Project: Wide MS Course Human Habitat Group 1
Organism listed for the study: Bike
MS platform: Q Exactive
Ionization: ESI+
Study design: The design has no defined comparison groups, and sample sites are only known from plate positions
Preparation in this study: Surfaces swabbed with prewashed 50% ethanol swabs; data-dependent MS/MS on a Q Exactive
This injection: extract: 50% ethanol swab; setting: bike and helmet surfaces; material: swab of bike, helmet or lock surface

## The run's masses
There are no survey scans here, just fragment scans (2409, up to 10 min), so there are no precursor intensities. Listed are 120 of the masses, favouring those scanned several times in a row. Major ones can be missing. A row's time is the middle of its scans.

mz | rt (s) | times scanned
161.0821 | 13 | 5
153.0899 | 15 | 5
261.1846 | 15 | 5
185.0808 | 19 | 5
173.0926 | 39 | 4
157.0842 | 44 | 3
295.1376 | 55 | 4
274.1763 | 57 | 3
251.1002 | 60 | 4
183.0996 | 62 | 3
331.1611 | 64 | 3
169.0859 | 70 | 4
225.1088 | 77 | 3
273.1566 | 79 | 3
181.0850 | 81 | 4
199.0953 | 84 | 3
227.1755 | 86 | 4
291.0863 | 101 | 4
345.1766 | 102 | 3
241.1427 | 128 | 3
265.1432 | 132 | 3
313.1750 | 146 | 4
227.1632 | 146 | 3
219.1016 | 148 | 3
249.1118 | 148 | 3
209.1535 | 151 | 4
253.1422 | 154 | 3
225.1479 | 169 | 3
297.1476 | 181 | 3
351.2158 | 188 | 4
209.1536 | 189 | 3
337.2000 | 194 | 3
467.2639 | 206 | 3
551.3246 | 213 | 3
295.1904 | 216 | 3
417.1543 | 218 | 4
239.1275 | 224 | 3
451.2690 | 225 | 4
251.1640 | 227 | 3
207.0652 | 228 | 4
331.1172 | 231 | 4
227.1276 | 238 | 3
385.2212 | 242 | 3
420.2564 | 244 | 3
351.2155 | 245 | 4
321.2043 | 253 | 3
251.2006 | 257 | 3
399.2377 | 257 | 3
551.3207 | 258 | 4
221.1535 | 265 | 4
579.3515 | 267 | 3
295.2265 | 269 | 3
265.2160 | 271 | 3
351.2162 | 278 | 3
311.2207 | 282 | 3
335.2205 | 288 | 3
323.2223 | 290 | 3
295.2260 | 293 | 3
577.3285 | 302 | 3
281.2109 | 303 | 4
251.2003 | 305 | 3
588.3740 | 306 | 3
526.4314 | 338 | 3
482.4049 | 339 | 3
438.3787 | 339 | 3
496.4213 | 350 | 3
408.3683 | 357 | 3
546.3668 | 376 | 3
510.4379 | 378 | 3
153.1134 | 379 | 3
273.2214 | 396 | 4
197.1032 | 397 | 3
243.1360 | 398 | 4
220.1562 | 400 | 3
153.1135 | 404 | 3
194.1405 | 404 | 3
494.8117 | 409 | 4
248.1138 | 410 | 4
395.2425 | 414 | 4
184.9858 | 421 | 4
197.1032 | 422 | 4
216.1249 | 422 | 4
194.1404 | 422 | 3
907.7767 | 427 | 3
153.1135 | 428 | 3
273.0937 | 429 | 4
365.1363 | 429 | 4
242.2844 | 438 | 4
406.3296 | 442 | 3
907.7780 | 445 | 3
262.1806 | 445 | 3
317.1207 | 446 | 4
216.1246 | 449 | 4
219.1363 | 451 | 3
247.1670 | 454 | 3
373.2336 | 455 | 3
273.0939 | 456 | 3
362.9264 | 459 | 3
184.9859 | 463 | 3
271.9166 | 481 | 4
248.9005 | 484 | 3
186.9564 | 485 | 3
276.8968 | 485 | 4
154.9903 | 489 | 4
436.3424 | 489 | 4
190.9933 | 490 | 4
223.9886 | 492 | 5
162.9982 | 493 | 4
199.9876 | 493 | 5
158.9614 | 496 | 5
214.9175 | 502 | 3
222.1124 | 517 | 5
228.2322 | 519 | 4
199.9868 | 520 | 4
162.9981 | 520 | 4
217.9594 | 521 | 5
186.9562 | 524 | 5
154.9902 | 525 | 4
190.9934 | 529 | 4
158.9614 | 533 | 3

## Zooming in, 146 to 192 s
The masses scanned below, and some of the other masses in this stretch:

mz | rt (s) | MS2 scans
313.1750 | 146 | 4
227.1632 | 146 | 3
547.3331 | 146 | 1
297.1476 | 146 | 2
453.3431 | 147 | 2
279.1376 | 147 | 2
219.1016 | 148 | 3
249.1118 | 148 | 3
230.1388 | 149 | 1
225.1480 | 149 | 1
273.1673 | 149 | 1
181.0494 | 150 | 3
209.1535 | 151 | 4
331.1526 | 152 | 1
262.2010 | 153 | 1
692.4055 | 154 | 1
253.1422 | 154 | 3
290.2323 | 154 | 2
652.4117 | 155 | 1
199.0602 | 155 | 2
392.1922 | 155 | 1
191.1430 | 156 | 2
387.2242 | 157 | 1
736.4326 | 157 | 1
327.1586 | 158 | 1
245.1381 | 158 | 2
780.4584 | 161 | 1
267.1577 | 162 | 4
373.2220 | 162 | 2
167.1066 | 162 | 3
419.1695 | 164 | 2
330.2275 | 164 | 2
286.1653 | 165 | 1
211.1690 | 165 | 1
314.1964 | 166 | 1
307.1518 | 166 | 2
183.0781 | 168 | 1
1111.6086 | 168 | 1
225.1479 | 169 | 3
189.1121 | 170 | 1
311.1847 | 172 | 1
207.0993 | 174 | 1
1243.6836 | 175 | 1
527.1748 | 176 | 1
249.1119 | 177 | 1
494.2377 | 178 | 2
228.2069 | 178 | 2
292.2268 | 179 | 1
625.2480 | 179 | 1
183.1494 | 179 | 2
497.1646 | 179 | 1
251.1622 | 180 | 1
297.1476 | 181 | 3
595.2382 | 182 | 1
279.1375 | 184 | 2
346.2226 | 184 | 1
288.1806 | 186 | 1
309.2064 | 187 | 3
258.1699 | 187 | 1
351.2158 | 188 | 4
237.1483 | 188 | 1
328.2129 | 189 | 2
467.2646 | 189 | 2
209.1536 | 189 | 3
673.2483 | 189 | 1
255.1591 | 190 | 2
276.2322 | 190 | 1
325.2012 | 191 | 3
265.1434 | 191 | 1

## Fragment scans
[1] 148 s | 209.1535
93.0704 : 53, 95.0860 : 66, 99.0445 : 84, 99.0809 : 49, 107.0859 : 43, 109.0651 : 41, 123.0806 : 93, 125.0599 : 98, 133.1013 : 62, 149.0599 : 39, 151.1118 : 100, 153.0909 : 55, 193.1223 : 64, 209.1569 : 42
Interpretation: Ion formula C13H21O2+; adduct and structure open. (p = 1.00).
Peaks:
  193.1223 = C12H17O2+
  153.0909 = C9H13O2+
  151.1118 = C10H15O+
  133.1013 = C10H13+
  125.0599 = C7H9O2+
  109.0651 = C7H9O+
  107.0859 = C8H11+
  99.0809 = C6H11O+
  99.0445 = C5H7O2+
  95.0860 = C7H11+
  93.0704 = C7H9+

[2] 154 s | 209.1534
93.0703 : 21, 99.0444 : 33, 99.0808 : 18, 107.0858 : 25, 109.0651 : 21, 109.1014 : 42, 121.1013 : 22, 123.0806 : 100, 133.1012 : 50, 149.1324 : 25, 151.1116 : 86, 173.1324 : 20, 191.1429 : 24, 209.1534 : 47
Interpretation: Ion formula C13H21O2+; adduct and structure open. (p = 1.00).
Peaks:
  209.1534 = precursor
  191.1429 = C13H19O+
  173.1324 = C13H17+
  151.1116 = C10H15O+
  149.1324 = C11H17+
  133.1012 = C10H13+
  109.1014 = C8H13+
  109.0651 = C7H9O+
  107.0858 = C8H11+
  99.0808 = C6H11O+
  99.0444 = C5H7O2+
  93.0703 = C7H9+

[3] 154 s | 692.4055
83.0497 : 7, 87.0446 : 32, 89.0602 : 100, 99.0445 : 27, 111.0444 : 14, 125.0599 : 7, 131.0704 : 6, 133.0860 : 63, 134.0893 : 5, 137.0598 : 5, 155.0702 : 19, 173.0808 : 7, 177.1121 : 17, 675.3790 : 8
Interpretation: Ion C30H62NO16+, likely [M+NH4]+ of C30H58O16; structure open. (p = 0.98).
Peaks:
  675.3790 = C30H59O16+
  177.1121 = C8H17O4+
  173.0808 = C8H13O4+
  155.0702 = C8H11O3+
  137.0598 = C8H9O2+
  133.0860 = C6H13O3+
  131.0704 = C6H11O3+
  125.0599 = C7H9O2+
  111.0444 = C6H7O2+
  99.0445 = C5H7O2+
  89.0602 = C4H9O2+
  87.0446 = C4H7O2+
  83.0497 = C5H7O+

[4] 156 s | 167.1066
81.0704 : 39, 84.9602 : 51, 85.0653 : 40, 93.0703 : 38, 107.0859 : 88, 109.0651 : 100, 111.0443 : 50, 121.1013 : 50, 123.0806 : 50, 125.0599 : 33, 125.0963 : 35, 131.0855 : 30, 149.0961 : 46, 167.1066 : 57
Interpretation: Ion formula C10H15O2+; adduct and structure open. (p = 1.00).
Peaks:
  167.1066 = precursor
  149.0961 = C10H13O+
  131.0855 = C10H11+
  125.0599 = C7H9O2+
  111.0443 = C6H7O2+
  109.0651 = C7H9O+
  107.0859 = C8H11+
  93.0703 = C7H9+
  85.0653 = C5H9O+
  81.0704 = C6H9+

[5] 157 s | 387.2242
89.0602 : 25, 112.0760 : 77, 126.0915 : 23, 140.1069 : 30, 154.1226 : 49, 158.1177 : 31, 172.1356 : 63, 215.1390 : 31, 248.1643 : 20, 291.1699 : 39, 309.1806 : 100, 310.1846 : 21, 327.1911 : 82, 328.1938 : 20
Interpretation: Low-mass fragments fit 158.1177 C8H16NO2+, 154.1226 C9H16NO+, 140.1069 C8H14NO+, 126.0915 C7H12NO+, 112.0760 C6H10NO+, 89.0602 C4H9O2+. Candidate ion formulas, none certain: C17H31N4O6+, score 0.08.

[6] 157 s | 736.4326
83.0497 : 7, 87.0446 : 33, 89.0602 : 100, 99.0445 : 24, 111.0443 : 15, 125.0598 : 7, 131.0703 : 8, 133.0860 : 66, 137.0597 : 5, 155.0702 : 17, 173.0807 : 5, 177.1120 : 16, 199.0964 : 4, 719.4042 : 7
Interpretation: Ion C32H66NO17+, likely [M+NH4]+ of C32H62O17; structure open. (p = 0.87).
Peaks:
  199.0964 = C10H15O4+
  177.1120 = C8H17O4+
  173.0807 = C8H13O4+
  155.0702 = C8H11O3+
  137.0597 = C8H9O2+
  133.0860 = C6H13O3+
  131.0703 = C6H11O3+
  125.0598 = C7H9O2+
  111.0443 = C6H7O2+
  99.0445 = C5H7O2+
  89.0602 = C4H9O2+
  87.0446 = C4H7O2+
  83.0497 = C5H7O+
Ranked candidates for C32H62O17 [M+NH4]+:
  OCCOCCOCCOCCOCCOCCOCCOC1COC2C(OCCOCCOCCOCCOCCOCCO)COC12 (in silico), p=0.12
  none of these, p=0.88

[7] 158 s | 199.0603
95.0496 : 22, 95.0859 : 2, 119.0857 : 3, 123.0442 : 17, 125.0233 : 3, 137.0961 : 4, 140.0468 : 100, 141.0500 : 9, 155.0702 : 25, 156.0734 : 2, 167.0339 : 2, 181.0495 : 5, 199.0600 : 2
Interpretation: Putatively Syringic acid (C9H10O5, [M+H]+): COc1cc(C(=O)O)cc(OC)c1O.
Peaks:
  199.0600 = precursor
  181.0495 = C9H9O4+
  167.0339 = C8H7O4+
  155.0702 = C8H11O3+
  140.0468 = C7H8O3+•
  125.0233 = C6H5O3+
  123.0442 = C7H7O2+
  95.0496 = C6H7O+

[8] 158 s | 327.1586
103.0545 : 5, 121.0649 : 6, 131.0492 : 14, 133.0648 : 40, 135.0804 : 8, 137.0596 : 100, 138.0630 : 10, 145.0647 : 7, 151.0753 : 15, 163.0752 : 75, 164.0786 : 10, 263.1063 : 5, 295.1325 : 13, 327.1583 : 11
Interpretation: Ion formula C20H23O4+; adduct and structure open. (p = 1.00).
Peaks:
  327.1583 = precursor
  295.1325 = C19H19O3+
  263.1063 = C18H15O2+
  163.0752 = C10H11O2+
  151.0753 = C9H11O2+
  145.0647 = C10H9O+
  137.0596 = C8H9O2+
  135.0804 = C9H11O+
  133.0648 = C9H9O+
  131.0492 = C9H7O+
  121.0649 = C8H9O+
  103.0545 = C8H7+

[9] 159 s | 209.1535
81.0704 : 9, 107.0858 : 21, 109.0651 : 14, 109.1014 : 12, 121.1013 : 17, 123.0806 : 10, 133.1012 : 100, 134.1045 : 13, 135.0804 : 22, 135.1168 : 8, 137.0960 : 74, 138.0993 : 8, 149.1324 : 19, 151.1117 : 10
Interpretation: Ion formula C13H21O2+; adduct and structure open. (p = 1.00).
Peaks:
  151.1117 = C10H15O+
  149.1324 = C11H17+
  137.0960 = C9H13O+
  135.1168 = C10H15+
  135.0804 = C9H11O+
  133.1012 = C10H13+
  109.1014 = C8H13+
  109.0651 = C7H9O+
  107.0858 = C8H11+
  81.0704 = C6H9+

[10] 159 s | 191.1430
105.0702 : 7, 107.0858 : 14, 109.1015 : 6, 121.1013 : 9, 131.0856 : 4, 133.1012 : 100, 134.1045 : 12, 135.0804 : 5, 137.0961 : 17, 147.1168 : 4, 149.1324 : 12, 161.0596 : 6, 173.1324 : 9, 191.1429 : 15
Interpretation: Ion formula C13H19O+; adduct and structure open. (p = 1.00).
Peaks:
  191.1429 = precursor
  173.1324 = C13H17+
  149.1324 = C11H17+
  147.1168 = C11H15+
  137.0961 = C9H13O+
  135.0804 = C9H11O+
  133.1012 = C10H13+
  131.0856 = C10H11+
  109.1015 = C8H13+
  107.0858 = C8H11+
  105.0702 = C8H9+

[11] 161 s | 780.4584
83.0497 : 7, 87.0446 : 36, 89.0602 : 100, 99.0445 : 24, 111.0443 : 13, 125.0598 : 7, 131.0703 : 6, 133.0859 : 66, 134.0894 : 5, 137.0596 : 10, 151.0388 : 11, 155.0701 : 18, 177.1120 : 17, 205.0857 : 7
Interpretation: Low-mass fragments fit 155.0701 C8H11O3+, 133.0859 C6H13O3+, 131.0703 C6H11O3+, 125.0598 C7H9O2+, 111.0443 C6H7O2+, 99.0445 C5H7O2+, 89.0602 C4H9O2+, 87.0446 C4H7O2+, 83.0497 C5H7O+.

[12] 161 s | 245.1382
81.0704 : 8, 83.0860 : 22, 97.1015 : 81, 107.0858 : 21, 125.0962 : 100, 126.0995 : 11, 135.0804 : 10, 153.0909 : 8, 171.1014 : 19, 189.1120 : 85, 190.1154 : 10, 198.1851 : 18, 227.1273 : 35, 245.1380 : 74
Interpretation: Ion formula C12H21O5+; adduct and structure open. (p = 0.99).
Peaks:
  245.1380 = precursor
  227.1273 = C12H19O4+
  189.1120 = C9H17O4+
  171.1014 = C9H15O3+
  153.0909 = C9H13O2+
  135.0804 = C9H11O+
  107.0858 = C8H11+
  97.1015 = C7H13+
  83.0860 = C6H11+
  81.0704 = C6H9+

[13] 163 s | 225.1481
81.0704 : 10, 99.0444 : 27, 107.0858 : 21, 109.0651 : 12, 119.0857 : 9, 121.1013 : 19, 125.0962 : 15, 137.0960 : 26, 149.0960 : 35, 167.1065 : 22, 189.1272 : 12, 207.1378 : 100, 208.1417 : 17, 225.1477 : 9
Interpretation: Ion formula C13H21O3+; adduct and structure open. (p = 1.00).
Peaks:
  225.1477 = precursor
  207.1378 = C13H19O2+
  189.1272 = C13H17O+
  167.1065 = C10H15O2+
  149.0960 = C10H13O+
  137.0960 = C9H13O+
  119.0857 = C9H11+
  109.0651 = C7H9O+
  107.0858 = C8H11+
  99.0444 = C5H7O2+
  81.0704 = C6H9+

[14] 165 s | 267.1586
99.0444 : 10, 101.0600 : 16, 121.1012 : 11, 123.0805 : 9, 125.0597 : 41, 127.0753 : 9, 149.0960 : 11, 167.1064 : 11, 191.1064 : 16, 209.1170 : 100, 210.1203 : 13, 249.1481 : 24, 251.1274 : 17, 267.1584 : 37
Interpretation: Ion formula C15H23O4+; adduct and structure open. (p = 1.00).
Peaks:
  267.1584 = precursor
  251.1274 = C14H19O4+
  249.1481 = C15H21O3+
  209.1170 = C12H17O3+
  191.1064 = C12H15O2+
  167.1064 = C10H15O2+
  149.0960 = C10H13O+
  127.0753 = C7H11O2+
  125.0597 = C7H9O2+
  101.0600 = C5H9O2+
  99.0444 = C5H7O2+

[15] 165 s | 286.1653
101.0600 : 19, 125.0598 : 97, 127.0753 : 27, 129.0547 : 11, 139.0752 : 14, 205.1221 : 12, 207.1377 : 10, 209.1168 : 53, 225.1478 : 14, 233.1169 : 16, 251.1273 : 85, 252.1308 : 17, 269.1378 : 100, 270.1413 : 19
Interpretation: Ion C14H24NO5+, likely [M+NH4]+ of C14H20O5; structure open. (p = 0.98).
Peaks:
  269.1378 = C14H21O5+
  251.1273 = C14H19O4+
  233.1169 = C14H17O3+
  209.1168 = C12H17O3+
  207.1377 = C13H19O2+
  205.1221 = C13H17O2+
  139.0752 = C8H11O2+
  129.0547 = C6H9O3+
  127.0753 = C7H11O2+
  125.0598 = C7H9O2+
  101.0600 = C5H9O2+
Ranked candidates for C14H20O5 [M+NH4]+:
  CC1(C2CCC(C3(C)CCC(=O)O3)O2)CCC(=O)O1, p=0.47
  none of these, p=0.53

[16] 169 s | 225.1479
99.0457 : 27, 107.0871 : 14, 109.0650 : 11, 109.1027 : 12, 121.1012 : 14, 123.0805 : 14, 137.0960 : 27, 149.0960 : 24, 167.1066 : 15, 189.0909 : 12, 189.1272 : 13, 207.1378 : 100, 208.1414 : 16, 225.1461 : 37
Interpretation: Ion C13H21O3+, likely [M+H]+ of C13H20O3; structure open. (p = 0.91).
Peaks:
  207.1378 = C13H19O2+
  189.1272 = C13H17O+
  167.1066 = C10H15O2+
  149.0960 = C10H13O+
  137.0960 = C9H13O+
  109.0650 = C7H9O+

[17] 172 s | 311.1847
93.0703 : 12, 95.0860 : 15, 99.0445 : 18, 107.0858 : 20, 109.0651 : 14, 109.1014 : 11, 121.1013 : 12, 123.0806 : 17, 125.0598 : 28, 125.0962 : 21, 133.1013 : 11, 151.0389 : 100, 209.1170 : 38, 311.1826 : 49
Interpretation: Ion formula probably C17H27O5+. May be an in-source fragment. (p = 0.73).
Peaks:
  311.1826 = precursor
  209.1170 = C12H17O3+
  151.0389 = C8H7O3+
  133.1013 = C10H13+
  125.0598 = C7H9O2+
  109.1014 = C8H13+
  109.0651 = C7H9O+
  107.0858 = C8H11+
  99.0445 = C5H7O2+
  95.0860 = C7H11+
  93.0703 = C7H9+

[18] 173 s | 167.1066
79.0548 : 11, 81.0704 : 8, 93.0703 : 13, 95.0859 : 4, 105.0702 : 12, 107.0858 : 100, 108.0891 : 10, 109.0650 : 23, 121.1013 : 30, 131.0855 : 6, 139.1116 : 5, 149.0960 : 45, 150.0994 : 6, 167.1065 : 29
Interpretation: Ion formula C10H15O2+; adduct and structure open. (p = 1.00).
Peaks:
  167.1065 = precursor
  149.0960 = C10H13O+
  139.1116 = C9H15O+
  131.0855 = C10H11+
  109.0650 = C7H9O+
  107.0858 = C8H11+
  105.0702 = C8H9+
  95.0859 = C7H11+
  93.0703 = C7H9+
  81.0704 = C6H9+
  79.0548 = C6H7+

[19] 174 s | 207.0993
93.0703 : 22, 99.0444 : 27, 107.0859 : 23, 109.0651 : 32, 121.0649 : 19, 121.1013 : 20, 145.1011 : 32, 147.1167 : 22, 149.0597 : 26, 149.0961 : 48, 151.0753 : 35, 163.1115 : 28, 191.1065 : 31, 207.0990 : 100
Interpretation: Ion C10H16NaO3+, likely [M+Na]+ of C10H16O3; structure open. Another ion of the same compound would help confirm this. (p = 0.87).
Peaks:
  207.0990 = precursor
  151.0753 = C9H11O2+
  149.0961 = C10H13O+
  121.0649 = C8H9O+
  109.0651 = C7H9O+
  107.0859 = C8H11+
  99.0444 = C5H7O2+
  93.0703 = C7H9+

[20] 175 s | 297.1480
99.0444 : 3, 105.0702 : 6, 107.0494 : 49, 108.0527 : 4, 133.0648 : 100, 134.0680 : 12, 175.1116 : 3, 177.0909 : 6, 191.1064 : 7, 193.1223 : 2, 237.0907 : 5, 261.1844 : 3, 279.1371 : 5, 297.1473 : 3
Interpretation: Ion formula C19H21O3+; adduct and structure open. (p = 1.00).
Peaks:
  297.1473 = precursor
  237.0907 = C16H13O2+
  191.1064 = C12H15O2+
  177.0909 = C11H13O2+
  133.0648 = C9H9O+
  107.0494 = C7H7O+
  105.0702 = C8H9+

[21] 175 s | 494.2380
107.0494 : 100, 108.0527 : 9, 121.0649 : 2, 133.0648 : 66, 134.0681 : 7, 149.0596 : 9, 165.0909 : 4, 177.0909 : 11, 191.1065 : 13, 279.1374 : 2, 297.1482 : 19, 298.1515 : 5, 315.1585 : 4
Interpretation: Putatively 1,7-bis(4-hydroxyphenyl)-5-[(2R,3R,4S,5S,6R)-3,4,5-trihydroxy-6-(hydroxymethyl)oxan-2-yl]oxyheptan-3-one (C25H32O9, [M+NH4]+): O=C(CCc1ccc(O)cc1)CC(CCc1ccc(O)cc1)OC1OC(CO)C(O)C(O)C1O No standard was run, so an isomer is possible.
Peaks:
  315.1585 = C19H23O4+
  297.1482 = C19H21O3+
  191.1065 = C12H15O2+
  177.0909 = C11H13O2+
  165.0909 = C10H13O2+
  149.0596 = C9H9O2+
  133.0648 = C9H9O+
  121.0649 = C8H9O+
  107.0494 = C7H7O+

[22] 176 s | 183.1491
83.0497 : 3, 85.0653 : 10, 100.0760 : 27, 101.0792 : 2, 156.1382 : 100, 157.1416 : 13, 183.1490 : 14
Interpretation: Ion C10H19N2O+, likely [M+H]+ of C10H18N2O; structure open. (p = 0.99).
Peaks:
  183.1490 = precursor
  156.1382 = C9H18NO+
  100.0760 = C5H10NO+
  85.0653 = C5H9O+

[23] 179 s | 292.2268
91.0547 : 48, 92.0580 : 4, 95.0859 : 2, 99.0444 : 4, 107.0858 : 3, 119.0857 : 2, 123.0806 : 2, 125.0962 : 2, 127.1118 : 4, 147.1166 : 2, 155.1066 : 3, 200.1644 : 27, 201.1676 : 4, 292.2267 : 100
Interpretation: Ion formula C18H30NO2+; adduct and structure open. (p = 1.00). Likely class: Benzene and substituted derivatives.
Peaks:
  292.2267 = precursor
  200.1644 = C11H22NO2+
  155.1066 = C9H15O2+
  147.1166 = C11H15+
  127.1118 = C8H15O+
  119.0857 = C9H11+
  107.0858 = C8H11+
  99.0444 = C5H7O2+
  95.0859 = C7H11+
  91.0547 = C7H7+

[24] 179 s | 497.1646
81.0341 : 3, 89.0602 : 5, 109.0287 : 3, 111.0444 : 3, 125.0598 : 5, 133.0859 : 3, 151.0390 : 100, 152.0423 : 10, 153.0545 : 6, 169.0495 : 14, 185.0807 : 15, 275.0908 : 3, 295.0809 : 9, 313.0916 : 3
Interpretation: Ion formula C23H29O12+; adduct and structure open. (p = 1.00).
Peaks:
  295.0809 = C14H15O7+
  185.0807 = C9H13O4+
  169.0495 = C8H9O4+
  153.0545 = C8H9O3+
  151.0390 = C8H7O3+
  125.0598 = C7H9O2+
  89.0602 = C4H9O2+

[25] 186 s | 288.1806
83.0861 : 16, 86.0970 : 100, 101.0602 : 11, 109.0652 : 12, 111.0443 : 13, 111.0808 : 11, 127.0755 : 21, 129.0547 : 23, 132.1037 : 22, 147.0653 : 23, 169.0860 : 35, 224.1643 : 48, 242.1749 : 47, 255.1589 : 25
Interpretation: Ion C14H26NO5+, likely [M+H]+ of C14H25NO5; structure open. (p = 0.97).
Peaks:
  242.1749 = C13H24NO3+
  224.1643 = C13H22NO2+
  169.0860 = C9H13O3+
  147.0653 = C6H11O4+
  129.0547 = C6H9O3+
  127.0755 = C7H11O2+
  111.0808 = C7H11O+
  111.0443 = C6H7O2+
  109.0652 = C7H9O+
  101.0602 = C5H9O2+
  86.0970 = C5H12N+
  83.0861 = C6H11+

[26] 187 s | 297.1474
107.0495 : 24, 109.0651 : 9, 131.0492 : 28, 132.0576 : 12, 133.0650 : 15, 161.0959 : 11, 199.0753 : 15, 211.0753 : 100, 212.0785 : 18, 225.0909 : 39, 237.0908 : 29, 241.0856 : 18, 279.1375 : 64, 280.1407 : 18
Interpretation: Ion C19H21O3+, likely [M+H]+ of C19H20O3; structure open. (p = 0.98).
Peaks:
  279.1375 = C19H19O2+
  241.0856 = C15H13O3+
  237.0908 = C16H13O2+
  225.0909 = C15H13O2+
  211.0753 = C14H11O2+
  199.0753 = C13H11O2+
  161.0959 = C11H13O+
  133.0650 = C9H9O+
  132.0576 = C9H8O+•
  131.0492 = C9H7O+
  109.0651 = C7H9O+
  107.0495 = C7H7O+
Ranked candidates for C19H20O3 [M+H]+:
  Acerogenin L, O=C1CCCCc2ccc(cc2)Oc2cc(ccc2O)CC1, p=0.06
  Oc1ccc2cc1Oc1ccc(cc1)CCC(O)CCC=C2 (in silico), p=0.04
  none of these, p=0.90

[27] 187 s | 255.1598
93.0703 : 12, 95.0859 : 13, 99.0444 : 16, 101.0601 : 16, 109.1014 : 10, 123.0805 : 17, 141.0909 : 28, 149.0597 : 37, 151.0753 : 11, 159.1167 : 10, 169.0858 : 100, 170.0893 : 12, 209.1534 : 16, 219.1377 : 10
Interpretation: Ion C14H23O4+, likely [M+H]+ of C14H22O4; structure open. (p = 0.92).
Peaks:
  219.1377 = C14H19O2+
  209.1534 = C13H21O2+
  169.0858 = C9H13O3+
  159.1167 = C12H15+
  151.0753 = C9H11O2+
  141.0909 = C8H13O2+
  109.1014 = C8H13+
  101.0601 = C5H9O2+
  99.0444 = C5H7O2+
  95.0859 = C7H11+
  93.0703 = C7H9+

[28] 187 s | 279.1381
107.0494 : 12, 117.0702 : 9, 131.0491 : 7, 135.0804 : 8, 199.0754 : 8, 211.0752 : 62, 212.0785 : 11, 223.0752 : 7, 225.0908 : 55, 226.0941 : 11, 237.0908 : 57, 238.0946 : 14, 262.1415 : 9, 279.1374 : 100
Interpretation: Ion formula C19H19O2+; adduct and structure open. (p = 0.99).
Peaks:
  279.1374 = precursor
  237.0908 = C16H13O2+
  225.0908 = C15H13O2+
  223.0752 = C15H11O2+
  211.0752 = C14H11O2+
  199.0754 = C13H11O2+
  135.0804 = C9H11O+
  131.0491 = C9H7O+
  117.0702 = C9H9+
  107.0494 = C7H7O+

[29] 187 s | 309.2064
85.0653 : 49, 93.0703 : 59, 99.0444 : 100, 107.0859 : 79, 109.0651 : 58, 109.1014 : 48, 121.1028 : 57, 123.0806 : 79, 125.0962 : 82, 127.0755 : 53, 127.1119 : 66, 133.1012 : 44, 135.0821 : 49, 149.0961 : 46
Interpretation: Ion formula C18H29O4+; adduct and structure open. (p = 1.00).
Peaks:
  149.0961 = C10H13O+
  133.1012 = C10H13+
  127.1119 = C8H15O+
  127.0755 = C7H11O2+
  109.1014 = C8H13+
  109.0651 = C7H9O+
  107.0859 = C8H11+
  99.0444 = C5H7O2+
  93.0703 = C7H9+
  85.0653 = C5H9O+

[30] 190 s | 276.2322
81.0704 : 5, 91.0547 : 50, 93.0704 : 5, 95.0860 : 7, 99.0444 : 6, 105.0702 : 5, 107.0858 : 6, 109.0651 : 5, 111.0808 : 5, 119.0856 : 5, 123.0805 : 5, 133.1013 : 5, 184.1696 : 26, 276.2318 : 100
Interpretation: Candidate ion formulas, none certain: C18H30NO+, score 0.87. If C18H30NO+: assigned product ions: 184.1696 C11H22NO+, 133.1013 C10H13+, 119.0856 C9H11+, 111.0808 C7H11O+, 109.0651 C7H9O+, 107.0858 C8H11+, 105.0702 C8H9+, 95.0860 C7H11+, 93.0704 C7H9+, 91.0547 C7H7+, 81.0704 C6H9+.

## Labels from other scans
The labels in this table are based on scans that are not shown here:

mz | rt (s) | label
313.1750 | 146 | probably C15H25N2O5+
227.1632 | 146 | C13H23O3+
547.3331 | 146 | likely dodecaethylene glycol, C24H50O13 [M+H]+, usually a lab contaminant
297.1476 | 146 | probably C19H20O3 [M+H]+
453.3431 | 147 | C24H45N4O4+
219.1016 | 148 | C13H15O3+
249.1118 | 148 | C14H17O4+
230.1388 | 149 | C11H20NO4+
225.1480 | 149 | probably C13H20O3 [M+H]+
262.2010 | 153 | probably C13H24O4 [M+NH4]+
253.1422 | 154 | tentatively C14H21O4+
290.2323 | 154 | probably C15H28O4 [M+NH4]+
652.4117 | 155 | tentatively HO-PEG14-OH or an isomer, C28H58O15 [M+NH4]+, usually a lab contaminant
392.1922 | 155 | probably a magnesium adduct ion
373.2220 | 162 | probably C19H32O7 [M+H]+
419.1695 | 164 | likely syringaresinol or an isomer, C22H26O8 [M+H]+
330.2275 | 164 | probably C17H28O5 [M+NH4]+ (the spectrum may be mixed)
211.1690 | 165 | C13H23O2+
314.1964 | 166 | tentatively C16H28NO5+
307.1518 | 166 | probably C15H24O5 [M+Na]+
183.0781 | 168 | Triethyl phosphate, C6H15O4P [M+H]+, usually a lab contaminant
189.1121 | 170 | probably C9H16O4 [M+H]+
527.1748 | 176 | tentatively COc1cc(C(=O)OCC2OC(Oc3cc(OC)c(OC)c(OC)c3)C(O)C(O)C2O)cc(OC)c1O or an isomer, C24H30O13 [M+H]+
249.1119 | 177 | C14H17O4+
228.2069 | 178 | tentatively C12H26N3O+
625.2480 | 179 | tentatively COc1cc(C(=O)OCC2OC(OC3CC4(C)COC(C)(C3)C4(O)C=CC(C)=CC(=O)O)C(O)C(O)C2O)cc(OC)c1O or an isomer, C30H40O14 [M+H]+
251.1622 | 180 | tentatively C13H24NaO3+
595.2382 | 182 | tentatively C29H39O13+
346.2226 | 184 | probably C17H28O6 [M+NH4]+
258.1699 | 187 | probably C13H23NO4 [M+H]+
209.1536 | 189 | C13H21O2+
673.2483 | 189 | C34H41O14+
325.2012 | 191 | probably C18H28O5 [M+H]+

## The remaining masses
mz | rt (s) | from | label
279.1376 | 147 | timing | probably [M+H-H2O]+ of the molecule that gives 297.1476 (C19H20O3)
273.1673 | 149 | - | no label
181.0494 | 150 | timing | probably [M+H-H2O]+ of the molecule that gives 199.0602 (putatively Syringic acid)
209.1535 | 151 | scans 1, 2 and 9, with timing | probably [M+H-2H2O]+ of the molecule that gives 262.2010 (C13H24O4)
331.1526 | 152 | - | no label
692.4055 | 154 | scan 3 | probably C30H58O16 [M+NH4]+, in a PEG-type series, so probably a contaminant
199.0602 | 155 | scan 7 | putatively Syringic acid, C9H10O5 [M+H]+
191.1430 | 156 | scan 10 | C13H19O+
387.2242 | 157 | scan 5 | no label
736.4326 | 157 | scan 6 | probably C32H62O17 [M+NH4]+, in a PEG-type series, so probably a contaminant
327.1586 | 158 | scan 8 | C20H23O4+
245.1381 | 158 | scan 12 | C12H21O5+
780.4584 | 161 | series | likely an ethoxylated polymer, in a series with steps of C2H4O
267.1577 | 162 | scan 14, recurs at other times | C15H23O4+ (perhaps background, or a peak's tail)
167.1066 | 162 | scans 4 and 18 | C10H15O2+
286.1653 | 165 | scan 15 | probably C14H20O5 [M+NH4]+
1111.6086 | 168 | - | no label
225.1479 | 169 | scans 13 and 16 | probably C13H20O3 [M+H]+
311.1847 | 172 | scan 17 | tentatively C17H27O5+
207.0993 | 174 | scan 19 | probably C10H16O3 [M+Na]+
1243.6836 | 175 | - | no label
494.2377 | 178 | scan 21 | putatively 1,7-bis(4-hydroxyphenyl)-5-[(2R,3R,4S,5S,6R)-3,4,5-trihydroxy-6-(hydroxymethyl)oxan-2-yl]oxyheptan-3-one or an isomer, C25H32O9 [M+NH4]+
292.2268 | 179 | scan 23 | C18H30NO2+
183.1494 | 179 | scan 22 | probably C10H18N2O [M+H]+
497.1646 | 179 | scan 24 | C23H29O12+
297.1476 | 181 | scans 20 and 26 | probably C19H20O3 [M+H]+
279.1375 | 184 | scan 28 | C19H19O2+
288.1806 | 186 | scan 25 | probably C14H25NO5 [M+H]+
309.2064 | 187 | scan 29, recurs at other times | C18H29O4+ (perhaps background, or a peak's tail)
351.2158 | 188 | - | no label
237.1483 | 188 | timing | probably [M+H-H2O]+ of the molecule that gives 255.1591 (C14H22O4)
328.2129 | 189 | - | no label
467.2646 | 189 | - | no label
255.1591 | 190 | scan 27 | probably C14H22O4 [M+H]+
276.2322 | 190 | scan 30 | no label
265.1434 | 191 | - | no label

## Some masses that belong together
- At 146 s, 2 masses probably come from one molecule, C19H20O3: 297.1476 [M+H]+ and 279.1376 [M+H-H2O]+.
- At 153 s, 2 masses probably come from one molecule, C13H24O4: 262.2010 [M+NH4]+ and 209.1535 [M+H-2H2O]+.
- At 155 s, 2 masses probably come from one molecule, putatively Syringic acid (C9H10O5): 199.0602 [M+H]+ and 181.0494 [M+H-H2O]+.
- At 190 s, 2 masses probably come from one molecule, C14H22O4: 255.1591 [M+H]+ and 237.1483 [M+H-H2O]+.